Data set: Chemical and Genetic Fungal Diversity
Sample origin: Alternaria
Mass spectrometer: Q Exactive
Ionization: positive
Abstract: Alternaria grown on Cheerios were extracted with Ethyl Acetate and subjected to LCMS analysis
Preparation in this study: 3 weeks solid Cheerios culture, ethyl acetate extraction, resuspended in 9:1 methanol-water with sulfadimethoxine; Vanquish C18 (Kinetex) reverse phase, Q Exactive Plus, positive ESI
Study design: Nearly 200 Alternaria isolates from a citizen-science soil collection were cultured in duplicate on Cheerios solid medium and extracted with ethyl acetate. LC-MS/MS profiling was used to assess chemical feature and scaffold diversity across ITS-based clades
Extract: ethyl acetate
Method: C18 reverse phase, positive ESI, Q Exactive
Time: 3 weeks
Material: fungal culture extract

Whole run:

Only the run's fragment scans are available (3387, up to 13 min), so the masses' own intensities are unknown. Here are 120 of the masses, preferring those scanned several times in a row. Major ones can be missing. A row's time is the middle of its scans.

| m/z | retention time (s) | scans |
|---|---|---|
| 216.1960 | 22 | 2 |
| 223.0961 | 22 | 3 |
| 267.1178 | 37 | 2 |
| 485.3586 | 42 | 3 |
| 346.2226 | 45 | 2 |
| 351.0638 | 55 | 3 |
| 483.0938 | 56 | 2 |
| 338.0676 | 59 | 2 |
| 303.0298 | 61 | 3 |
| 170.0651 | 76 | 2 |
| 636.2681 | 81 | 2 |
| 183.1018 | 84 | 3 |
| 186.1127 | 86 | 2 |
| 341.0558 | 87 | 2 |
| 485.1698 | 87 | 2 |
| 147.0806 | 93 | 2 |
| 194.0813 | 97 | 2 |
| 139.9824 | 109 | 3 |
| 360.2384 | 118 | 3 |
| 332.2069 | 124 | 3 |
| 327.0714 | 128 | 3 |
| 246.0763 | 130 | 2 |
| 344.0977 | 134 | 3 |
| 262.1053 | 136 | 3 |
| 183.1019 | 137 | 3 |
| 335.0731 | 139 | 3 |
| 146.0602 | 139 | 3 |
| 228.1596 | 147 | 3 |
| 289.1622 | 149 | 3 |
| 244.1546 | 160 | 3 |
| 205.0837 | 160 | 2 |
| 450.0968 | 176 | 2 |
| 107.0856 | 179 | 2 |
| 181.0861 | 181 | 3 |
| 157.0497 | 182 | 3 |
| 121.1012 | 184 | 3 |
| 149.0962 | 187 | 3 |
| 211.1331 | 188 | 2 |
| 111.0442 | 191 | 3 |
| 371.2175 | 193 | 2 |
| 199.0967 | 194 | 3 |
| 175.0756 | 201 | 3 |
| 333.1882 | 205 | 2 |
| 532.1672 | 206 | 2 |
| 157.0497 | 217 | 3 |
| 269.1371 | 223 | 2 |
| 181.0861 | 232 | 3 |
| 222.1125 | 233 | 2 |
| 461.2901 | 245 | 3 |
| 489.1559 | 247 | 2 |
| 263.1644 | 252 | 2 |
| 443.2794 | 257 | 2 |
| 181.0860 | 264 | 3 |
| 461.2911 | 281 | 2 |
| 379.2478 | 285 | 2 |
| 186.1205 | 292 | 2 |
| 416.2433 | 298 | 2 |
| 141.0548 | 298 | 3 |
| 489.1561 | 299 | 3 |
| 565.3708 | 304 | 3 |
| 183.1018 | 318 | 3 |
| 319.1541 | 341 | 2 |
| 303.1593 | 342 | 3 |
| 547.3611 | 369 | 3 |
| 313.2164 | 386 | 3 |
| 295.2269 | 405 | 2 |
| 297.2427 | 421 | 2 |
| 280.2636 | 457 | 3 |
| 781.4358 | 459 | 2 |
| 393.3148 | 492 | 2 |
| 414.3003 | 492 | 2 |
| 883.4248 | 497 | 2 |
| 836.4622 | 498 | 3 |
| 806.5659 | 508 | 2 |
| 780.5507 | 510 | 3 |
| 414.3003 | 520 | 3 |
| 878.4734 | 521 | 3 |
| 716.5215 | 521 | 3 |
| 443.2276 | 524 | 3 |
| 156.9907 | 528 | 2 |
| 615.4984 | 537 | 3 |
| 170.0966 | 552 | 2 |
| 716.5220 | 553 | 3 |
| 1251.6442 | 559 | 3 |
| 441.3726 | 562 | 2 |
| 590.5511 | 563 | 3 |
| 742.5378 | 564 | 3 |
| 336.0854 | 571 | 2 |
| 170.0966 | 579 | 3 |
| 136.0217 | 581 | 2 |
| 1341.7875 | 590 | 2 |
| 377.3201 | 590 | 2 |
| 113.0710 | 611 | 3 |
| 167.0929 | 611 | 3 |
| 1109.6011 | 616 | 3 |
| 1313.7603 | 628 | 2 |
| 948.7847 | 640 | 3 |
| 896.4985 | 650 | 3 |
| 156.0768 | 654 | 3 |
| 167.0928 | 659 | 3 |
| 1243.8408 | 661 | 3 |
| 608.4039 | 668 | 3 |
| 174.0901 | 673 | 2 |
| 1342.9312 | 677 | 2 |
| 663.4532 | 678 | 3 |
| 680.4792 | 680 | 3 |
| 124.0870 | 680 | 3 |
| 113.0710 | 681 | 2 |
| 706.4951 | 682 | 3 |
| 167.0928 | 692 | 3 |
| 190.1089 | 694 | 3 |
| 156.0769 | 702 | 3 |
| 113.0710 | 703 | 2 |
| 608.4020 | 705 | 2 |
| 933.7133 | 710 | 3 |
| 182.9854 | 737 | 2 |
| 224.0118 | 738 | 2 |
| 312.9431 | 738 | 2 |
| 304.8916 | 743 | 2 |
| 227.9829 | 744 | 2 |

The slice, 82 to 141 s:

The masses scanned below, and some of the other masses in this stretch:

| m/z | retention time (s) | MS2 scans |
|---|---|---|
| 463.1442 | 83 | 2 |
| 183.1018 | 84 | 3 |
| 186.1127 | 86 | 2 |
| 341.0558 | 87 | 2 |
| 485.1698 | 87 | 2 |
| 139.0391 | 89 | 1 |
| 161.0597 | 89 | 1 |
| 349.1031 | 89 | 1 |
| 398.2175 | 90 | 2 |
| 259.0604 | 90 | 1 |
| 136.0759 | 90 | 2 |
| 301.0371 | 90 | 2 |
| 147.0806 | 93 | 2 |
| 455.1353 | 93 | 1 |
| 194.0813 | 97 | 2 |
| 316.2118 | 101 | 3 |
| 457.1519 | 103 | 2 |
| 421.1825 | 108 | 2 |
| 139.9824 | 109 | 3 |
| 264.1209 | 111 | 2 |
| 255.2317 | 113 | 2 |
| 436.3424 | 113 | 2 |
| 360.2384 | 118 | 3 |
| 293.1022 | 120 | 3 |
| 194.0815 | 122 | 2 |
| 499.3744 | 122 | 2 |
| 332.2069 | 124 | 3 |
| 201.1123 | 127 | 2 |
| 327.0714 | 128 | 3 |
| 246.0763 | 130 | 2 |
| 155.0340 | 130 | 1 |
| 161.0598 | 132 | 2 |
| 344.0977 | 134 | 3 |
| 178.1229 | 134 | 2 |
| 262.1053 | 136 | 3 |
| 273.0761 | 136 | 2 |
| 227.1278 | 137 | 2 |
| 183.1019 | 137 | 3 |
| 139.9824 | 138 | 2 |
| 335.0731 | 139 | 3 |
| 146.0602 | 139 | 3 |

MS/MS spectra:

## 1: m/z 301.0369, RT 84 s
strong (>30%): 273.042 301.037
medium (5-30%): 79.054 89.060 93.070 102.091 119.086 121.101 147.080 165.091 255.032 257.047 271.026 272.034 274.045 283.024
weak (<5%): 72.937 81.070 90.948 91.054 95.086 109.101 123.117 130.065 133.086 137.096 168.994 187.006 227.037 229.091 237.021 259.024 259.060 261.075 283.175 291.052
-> Losses from the precursor: CO to 273.042, CH2O to 271.026, CO2 to 257.047, CH2O2 to 255.032. Small ions: 165.091 C10H13O2+, 119.086 C9H11+, 93.070 C7H9+, 89.060 C4H9O2+, 81.070 C6H9+, 79.054 C6H7+.

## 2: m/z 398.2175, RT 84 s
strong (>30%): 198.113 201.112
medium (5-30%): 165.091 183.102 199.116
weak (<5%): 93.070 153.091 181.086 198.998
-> Ion formula probably C20H32NO7+. Estimated probability 0.51.
Fragment ions: 153.091: C9H13O2+ | 165.091: C10H13O2+ | 181.086: C10H13O3+ | 183.102: C10H15O3+ | 198.113: C10H16NO3+ | 201.112: C10H17O4+

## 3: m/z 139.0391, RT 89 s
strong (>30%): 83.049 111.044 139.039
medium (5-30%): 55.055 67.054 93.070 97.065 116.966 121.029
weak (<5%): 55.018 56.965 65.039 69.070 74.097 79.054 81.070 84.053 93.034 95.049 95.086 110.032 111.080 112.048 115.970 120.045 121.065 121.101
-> Ion C7H7O3+, likely [M+H]+ of C7H6O3; structure open. Estimated probability 0.89.
Ranked candidates for C7H6O3 [M+H]+: 0.06 COC1=CC(=O)C=CC1=O | 0.06 4-methoxycyclohexa-3,5-diene-1,2-dione, COC1=CC(=O)C(=O)C=C1 | 0.06 3-methoxy-[1,2]benzoquinone, COC1=CC=CC(=O)C1=O | 0.05 2-hydroxy-5-methylcyclohexa-2,5-diene-1,4-dione, CC1=CC(=O)C(O)=CC1=O | 0.04 4-(hydroxymethyl)cyclohexa-3,5-diene-1,2-dione, O=C1C=CC(CO)=CC1=O | 0.73 none of these
Fragment ions: 55.018: C3H3O+ loss of C4H4O2 | 55.055: C4H7+ loss of C3O3 | 65.039: C5H5+ loss of C2H2O3 | 67.054: C5H7+ loss of C2O3 | 83.049: C5H7O+ loss of C2O2 | 93.034: C6H5O+ loss of CH2O2 | 95.049: C6H7O+ loss of CO2 | 111.044: C6H7O2+ loss of CO | 121.029: C7H5O2+ loss of H2O | 139.039: precursor

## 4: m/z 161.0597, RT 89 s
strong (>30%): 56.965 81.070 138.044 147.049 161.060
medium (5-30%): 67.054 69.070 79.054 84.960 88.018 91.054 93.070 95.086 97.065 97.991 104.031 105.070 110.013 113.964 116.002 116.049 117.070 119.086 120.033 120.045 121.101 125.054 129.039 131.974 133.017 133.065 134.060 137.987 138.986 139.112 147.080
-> Ion formula probably C10H9O2+. Some main peaks are unassigned, so the spectrum may be mixed.

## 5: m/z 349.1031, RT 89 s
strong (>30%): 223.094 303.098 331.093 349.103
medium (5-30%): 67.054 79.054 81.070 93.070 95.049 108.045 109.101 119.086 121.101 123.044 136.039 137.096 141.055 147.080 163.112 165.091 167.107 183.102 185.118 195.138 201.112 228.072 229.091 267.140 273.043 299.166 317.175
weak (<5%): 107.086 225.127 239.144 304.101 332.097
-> Ion formula probably C16H17N2O7+. Estimated probability 0.70.
Fragment ions: 67.054: C5H7+ | 79.054: C6H7+ | 81.070: C6H9+ | 93.070: C7H9+ | 95.049: C6H7O+ | 107.086: C8H11+ | 108.045: C6H6NO+ | 109.101: C8H13+ | 119.086: C9H11+ | 121.101: C9H13+ | 123.044: C7H7O2+ | 136.039: C7H6NO2+ | 137.096: C9H13O+ | 141.055: C7H9O3+ | 147.080: C10H11O+ | 165.091: C10H13O2+ | 303.098: C15H15N2O5+ loss of CH2O2 | 331.093: C16H15N2O6+ loss of H2O | 349.103: precursor

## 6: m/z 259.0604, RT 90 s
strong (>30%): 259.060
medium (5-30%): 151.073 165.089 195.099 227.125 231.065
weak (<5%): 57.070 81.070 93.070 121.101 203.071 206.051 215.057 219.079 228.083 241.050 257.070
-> The ion is C14H11O5+. A better scan would help confirm this.

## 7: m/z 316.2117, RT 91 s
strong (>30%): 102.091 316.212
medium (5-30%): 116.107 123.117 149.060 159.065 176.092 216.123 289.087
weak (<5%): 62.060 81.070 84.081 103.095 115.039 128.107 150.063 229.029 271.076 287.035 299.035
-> Tentatively COC(=O)CCC(=O)OCCN1C(C)(C)CC(O)CC1(C)C or a related isomer (C16H29NO5, [M+H]+). Estimated probability 0.52.
Ranked candidates for C16H29NO5 [M+H]+: 0.16 COC(=O)CCC(=O)OCCN1C(C)(C)CC(O)CC1(C)C | 0.06 C=C(CC(=O)OC)OOCCN1C(C)(C)CC(O)CC1(C)C | 0.05 COC(=O)CCC(=O)OCCN1C(C)(C)CCC(O)C1(C)C | 0.03 COC(=O)CCC(=O)OC1CC(C)(C)N(CCO)C(C)(C)C1 (in silico) | 0.70 none of these
Fragment ions: 62.060: C2H8NO+ | 81.070: C6H9+ | 84.081: C5H10N+ | 102.091: C5H12NO+ | 115.039: C5H7O3+ | 116.107: C6H14NO+ | 123.117: C9H15+ | 149.060: C9H9O2+ | 159.065: C7H11O4+ | 176.092: C7H14NO4+ | 216.123: C10H18NO4+ | 316.212: precursor

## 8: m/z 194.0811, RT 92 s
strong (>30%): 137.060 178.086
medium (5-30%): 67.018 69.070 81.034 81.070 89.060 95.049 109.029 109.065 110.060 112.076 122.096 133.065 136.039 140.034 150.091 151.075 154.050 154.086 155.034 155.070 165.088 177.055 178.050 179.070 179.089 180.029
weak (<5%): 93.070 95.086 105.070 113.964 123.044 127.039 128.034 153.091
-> The ion is C10H12NO3+. Estimated probability 0.96.
Fragment ions: 67.018: C4H3O+ | 69.070: C5H9+ | 81.034: C5H5O+ | 81.070: C6H9+ | 89.060: C4H9O2+ | 93.070: C7H9+ | 95.049: C6H7O+ loss of C4H5NO2 | 95.086: C7H11+ loss of C3HNO3 | 105.070: C8H9+ loss of C2H3NO3 | 109.029: C6H5O2+ loss of C4H7NO | 109.065: C7H9O+ loss of C3H3NO2 | 110.060: C6H8NO+ loss of C4H4O2 | 112.076: C6H10NO+ loss of C4H2O2 | 122.096: C8H12N+ loss of C2O3 | 123.044: C7H7O2+ loss of C3H5NO | 127.039: C6H7O3+ loss of C4H5N | 128.034: C5H6NO3+ loss of C5H6 | 133.065: C9H9O+ loss of CH3NO2 | 136.039: C7H6NO2+ loss of C3H6O | 137.060: C8H9O2+ loss of C2H3NO | 140.034: C6H6NO3+ loss of C4H6 | 150.091: C9H12NO+ loss of CO2 | 151.075: C9H11O2+ loss of HNCO | 154.050: C7H8NO3+ loss of C3H4 | 155.070: C8H11O3+ loss of C2HN | 177.055: C10H9O3+ loss of NH3 | 178.050: C9H8NO3+ loss of CH4

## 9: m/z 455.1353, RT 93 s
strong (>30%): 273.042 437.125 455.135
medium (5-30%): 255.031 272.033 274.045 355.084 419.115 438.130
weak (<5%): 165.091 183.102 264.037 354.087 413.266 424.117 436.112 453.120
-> Losses from the precursor: H2O to 437.125, 2 H2O to 419.115.

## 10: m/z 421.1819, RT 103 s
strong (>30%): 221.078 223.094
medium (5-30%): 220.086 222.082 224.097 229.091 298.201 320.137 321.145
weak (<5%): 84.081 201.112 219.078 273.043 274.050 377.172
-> Ion C20H30NaO8+, likely [M+Na]+ of C20H30O8; structure open. Estimated probability 0.90.
Ranked candidates for C20H30O8 [M+Na]+: 0.17 CC(O)CC1CCC(=O)C=CC(=O)OC(CC(C)O)CCC(O)C=CC(=O)O1 (in silico) | 0.83 none of these
Fragment ions: 221.078: C10H14NaO4+ | 223.094: C10H16NaO4+ | 229.091: C7H17O8+

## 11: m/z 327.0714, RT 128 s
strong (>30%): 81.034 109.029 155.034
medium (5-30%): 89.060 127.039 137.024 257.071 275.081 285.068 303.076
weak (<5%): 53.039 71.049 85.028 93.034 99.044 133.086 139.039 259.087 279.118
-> Ion formula probably C14H15O9+. Estimated probability 0.56.
Fragment ions: 81.034: C5H5O+ | 85.028: C4H5O2+ | 89.060: C4H9O2+ | 109.029: C6H5O2+ | 127.039: C6H7O3+ | 137.024: C7H5O3+ | 155.034: C7H7O4+

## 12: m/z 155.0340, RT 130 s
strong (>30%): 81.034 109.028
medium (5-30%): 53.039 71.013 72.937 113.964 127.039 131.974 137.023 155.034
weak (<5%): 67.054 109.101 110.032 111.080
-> The ion is C7H7O4+. Estimated probability 1.00.
Fragment ions: 53.039: C4H5+ | 67.054: C5H7+ loss of C2O4 | 71.013: C3H3O2+ loss of C4H4O2 | 81.034: C5H5O+ loss of C2H2O3 | 109.028: C6H5O2+ loss of CH2O2 | 127.039: C6H7O3+ loss of CO | 137.023: C7H5O3+ loss of H2O | 155.034: precursor

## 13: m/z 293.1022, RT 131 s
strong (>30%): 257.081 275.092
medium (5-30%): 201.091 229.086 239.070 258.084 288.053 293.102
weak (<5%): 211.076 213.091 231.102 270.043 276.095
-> [M+H]+ of Altenuene (C15H16O6); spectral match. COc1cc(O)c2c(c1)C1=CC(O)C(O)CC1(C)OC2=O No standard was run, so an isomer is possible.
Fragment ions: 213.091: C14H13O2+ loss of CH4O4 | 229.086: C14H13O3+ loss of CH2O2 + H2O | 231.102: C14H15O3+ loss of CH2O3 | 239.070: C15H11O3+ loss of 3 H2O | 257.081: C15H13O4+ loss of 2 H2O | 275.092: C15H15O5+ loss of H2O | 293.102: precursor

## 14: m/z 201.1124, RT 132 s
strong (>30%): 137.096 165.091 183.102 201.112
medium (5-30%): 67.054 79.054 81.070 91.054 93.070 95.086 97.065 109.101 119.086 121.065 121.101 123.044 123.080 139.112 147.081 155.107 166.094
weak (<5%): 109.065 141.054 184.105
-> The ion is C10H17O4+. Estimated probability 1.00.
Fragment ions: 67.054: C5H7+ | 79.054: C6H7+ | 81.070: C6H9+ | 91.054: C7H7+ | 93.070: C7H9+ | 95.086: C7H11+ | 97.065: C6H9O+ | 109.101: C8H13+ loss of C2H4O4 | 119.086: C9H11+ | 121.065: C8H9O+ | 121.101: C9H13+ loss of CH4O4 | 123.044: C7H7O2+ | 123.080: C8H11O+ loss of C2H6O3 | 137.096: C9H13O+ loss of CH2O2 + H2O | 139.112: C9H15O+ loss of CH2O3 | 147.081: C10H11O+ loss of 3 H2O | 155.107: C9H15O2+ loss of CH2O2 | 165.091: C10H13O2+ loss of 2 H2O | 183.102: C10H15O3+ loss of H2O | 201.112: precursor

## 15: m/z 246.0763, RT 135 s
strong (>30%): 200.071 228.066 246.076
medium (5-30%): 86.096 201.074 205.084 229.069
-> Ion C13H12NO4+, likely [M+H]+ of C13H11NO4; structure open. Estimated probability 0.76.
Fragment ions: 200.071: C12H10NO2+ loss of CH2O2 | 228.066: C13H10NO3+ loss of H2O | 246.076: precursor

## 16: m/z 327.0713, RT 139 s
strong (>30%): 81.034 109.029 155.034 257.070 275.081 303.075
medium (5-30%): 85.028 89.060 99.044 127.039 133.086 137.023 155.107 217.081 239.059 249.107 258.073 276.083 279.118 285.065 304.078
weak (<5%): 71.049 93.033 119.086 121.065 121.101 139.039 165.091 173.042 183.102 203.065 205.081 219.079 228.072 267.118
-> Ion formula probably C14H15O9+. The call may need more than this one scan. Estimated probability 0.55.
Ranked candidates: 0.28 Theogallin, O=C(OC1CC(O)(C(=O)O)CC(O)C1O)c1cc(O)c(O)c(O)c1 as [M+H-H2O]+ | 0.10 5-Galloylshikimic acid, O=C(O)C1=CC(O)C(O)C(OC(=O)c2cc(O)c(O)c(O)c2)C1 as [M+H]+ | 0.03 O=C(O)C1=CC(O)C(OC(=O)c2cc(O)c(O)c(O)c2)C(O)C1 as [M+H]+ | 0.03 4-O-Galloylquinic acid, O=C(OC1C(O)CC(O)(C(=O)O)CC1O)c1cc(O)c(O)c(O)c1 as [M+H-H2O]+ | 0.56 none of these
Fragment ions: 81.034: C5H5O+ | 85.028: C4H5O2+ | 89.060: C4H9O2+ | 93.033: C6H5O+ | 99.044: C5H7O2+ | 109.029: C6H5O2+ | 127.039: C6H7O3+ | 137.023: C7H5O3+ | 139.039: C7H7O3+ | 155.034: C7H7O4+

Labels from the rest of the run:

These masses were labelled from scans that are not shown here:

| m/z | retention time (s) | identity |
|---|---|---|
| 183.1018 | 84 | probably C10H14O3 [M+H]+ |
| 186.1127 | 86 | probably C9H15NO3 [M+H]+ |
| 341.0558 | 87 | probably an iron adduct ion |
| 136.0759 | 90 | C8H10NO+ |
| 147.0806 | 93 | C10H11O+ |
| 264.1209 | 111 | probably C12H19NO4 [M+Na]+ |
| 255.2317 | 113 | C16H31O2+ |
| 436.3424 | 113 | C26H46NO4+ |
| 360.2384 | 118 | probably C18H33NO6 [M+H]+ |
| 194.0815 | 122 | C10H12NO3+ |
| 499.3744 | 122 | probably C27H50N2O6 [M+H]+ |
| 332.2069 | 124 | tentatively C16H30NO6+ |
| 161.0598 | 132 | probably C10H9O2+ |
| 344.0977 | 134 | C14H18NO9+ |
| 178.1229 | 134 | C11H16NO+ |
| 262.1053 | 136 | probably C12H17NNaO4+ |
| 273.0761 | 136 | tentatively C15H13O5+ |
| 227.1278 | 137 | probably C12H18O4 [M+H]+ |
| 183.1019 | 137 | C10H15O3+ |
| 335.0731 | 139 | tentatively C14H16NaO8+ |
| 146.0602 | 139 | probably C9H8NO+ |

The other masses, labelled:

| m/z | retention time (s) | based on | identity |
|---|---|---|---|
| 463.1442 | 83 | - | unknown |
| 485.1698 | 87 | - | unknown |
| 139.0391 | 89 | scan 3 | probably C7H6O3 [M+H]+ |
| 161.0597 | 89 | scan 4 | tentatively C10H9O2+ (the spectrum may be mixed) |
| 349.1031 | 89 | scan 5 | tentatively C16H17N2O7+ |
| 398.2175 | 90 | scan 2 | tentatively C20H32NO7+ |
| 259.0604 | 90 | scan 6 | probably C14H11O5+ |
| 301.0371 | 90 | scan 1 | unknown |
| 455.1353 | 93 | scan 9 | unknown |
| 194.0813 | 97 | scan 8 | C10H12NO3+ |
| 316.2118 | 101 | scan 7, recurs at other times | tentatively COC(=O)CCC(=O)OCCN1C(C)(C)CC(O)CC1(C)C or an isomer, C16H29NO5 [M+H]+, usually a lab contaminant (perhaps background, or a peak's tail) |
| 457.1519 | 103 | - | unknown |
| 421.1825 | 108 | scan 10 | probably C20H30O8 [M+Na]+ |
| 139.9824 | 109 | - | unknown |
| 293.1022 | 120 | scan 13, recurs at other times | putatively Altenuene, C15H16O6 [M+H]+ (perhaps background, or a peak's tail) |
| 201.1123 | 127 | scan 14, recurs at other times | C10H17O4+ (perhaps background, or a peak's tail) |
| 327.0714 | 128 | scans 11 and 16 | tentatively C14H15O9+ |
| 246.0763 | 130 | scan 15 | probably C13H11NO4 [M+H]+ |
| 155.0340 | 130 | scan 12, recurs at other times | C7H7O4+ (perhaps background, or a peak's tail) |
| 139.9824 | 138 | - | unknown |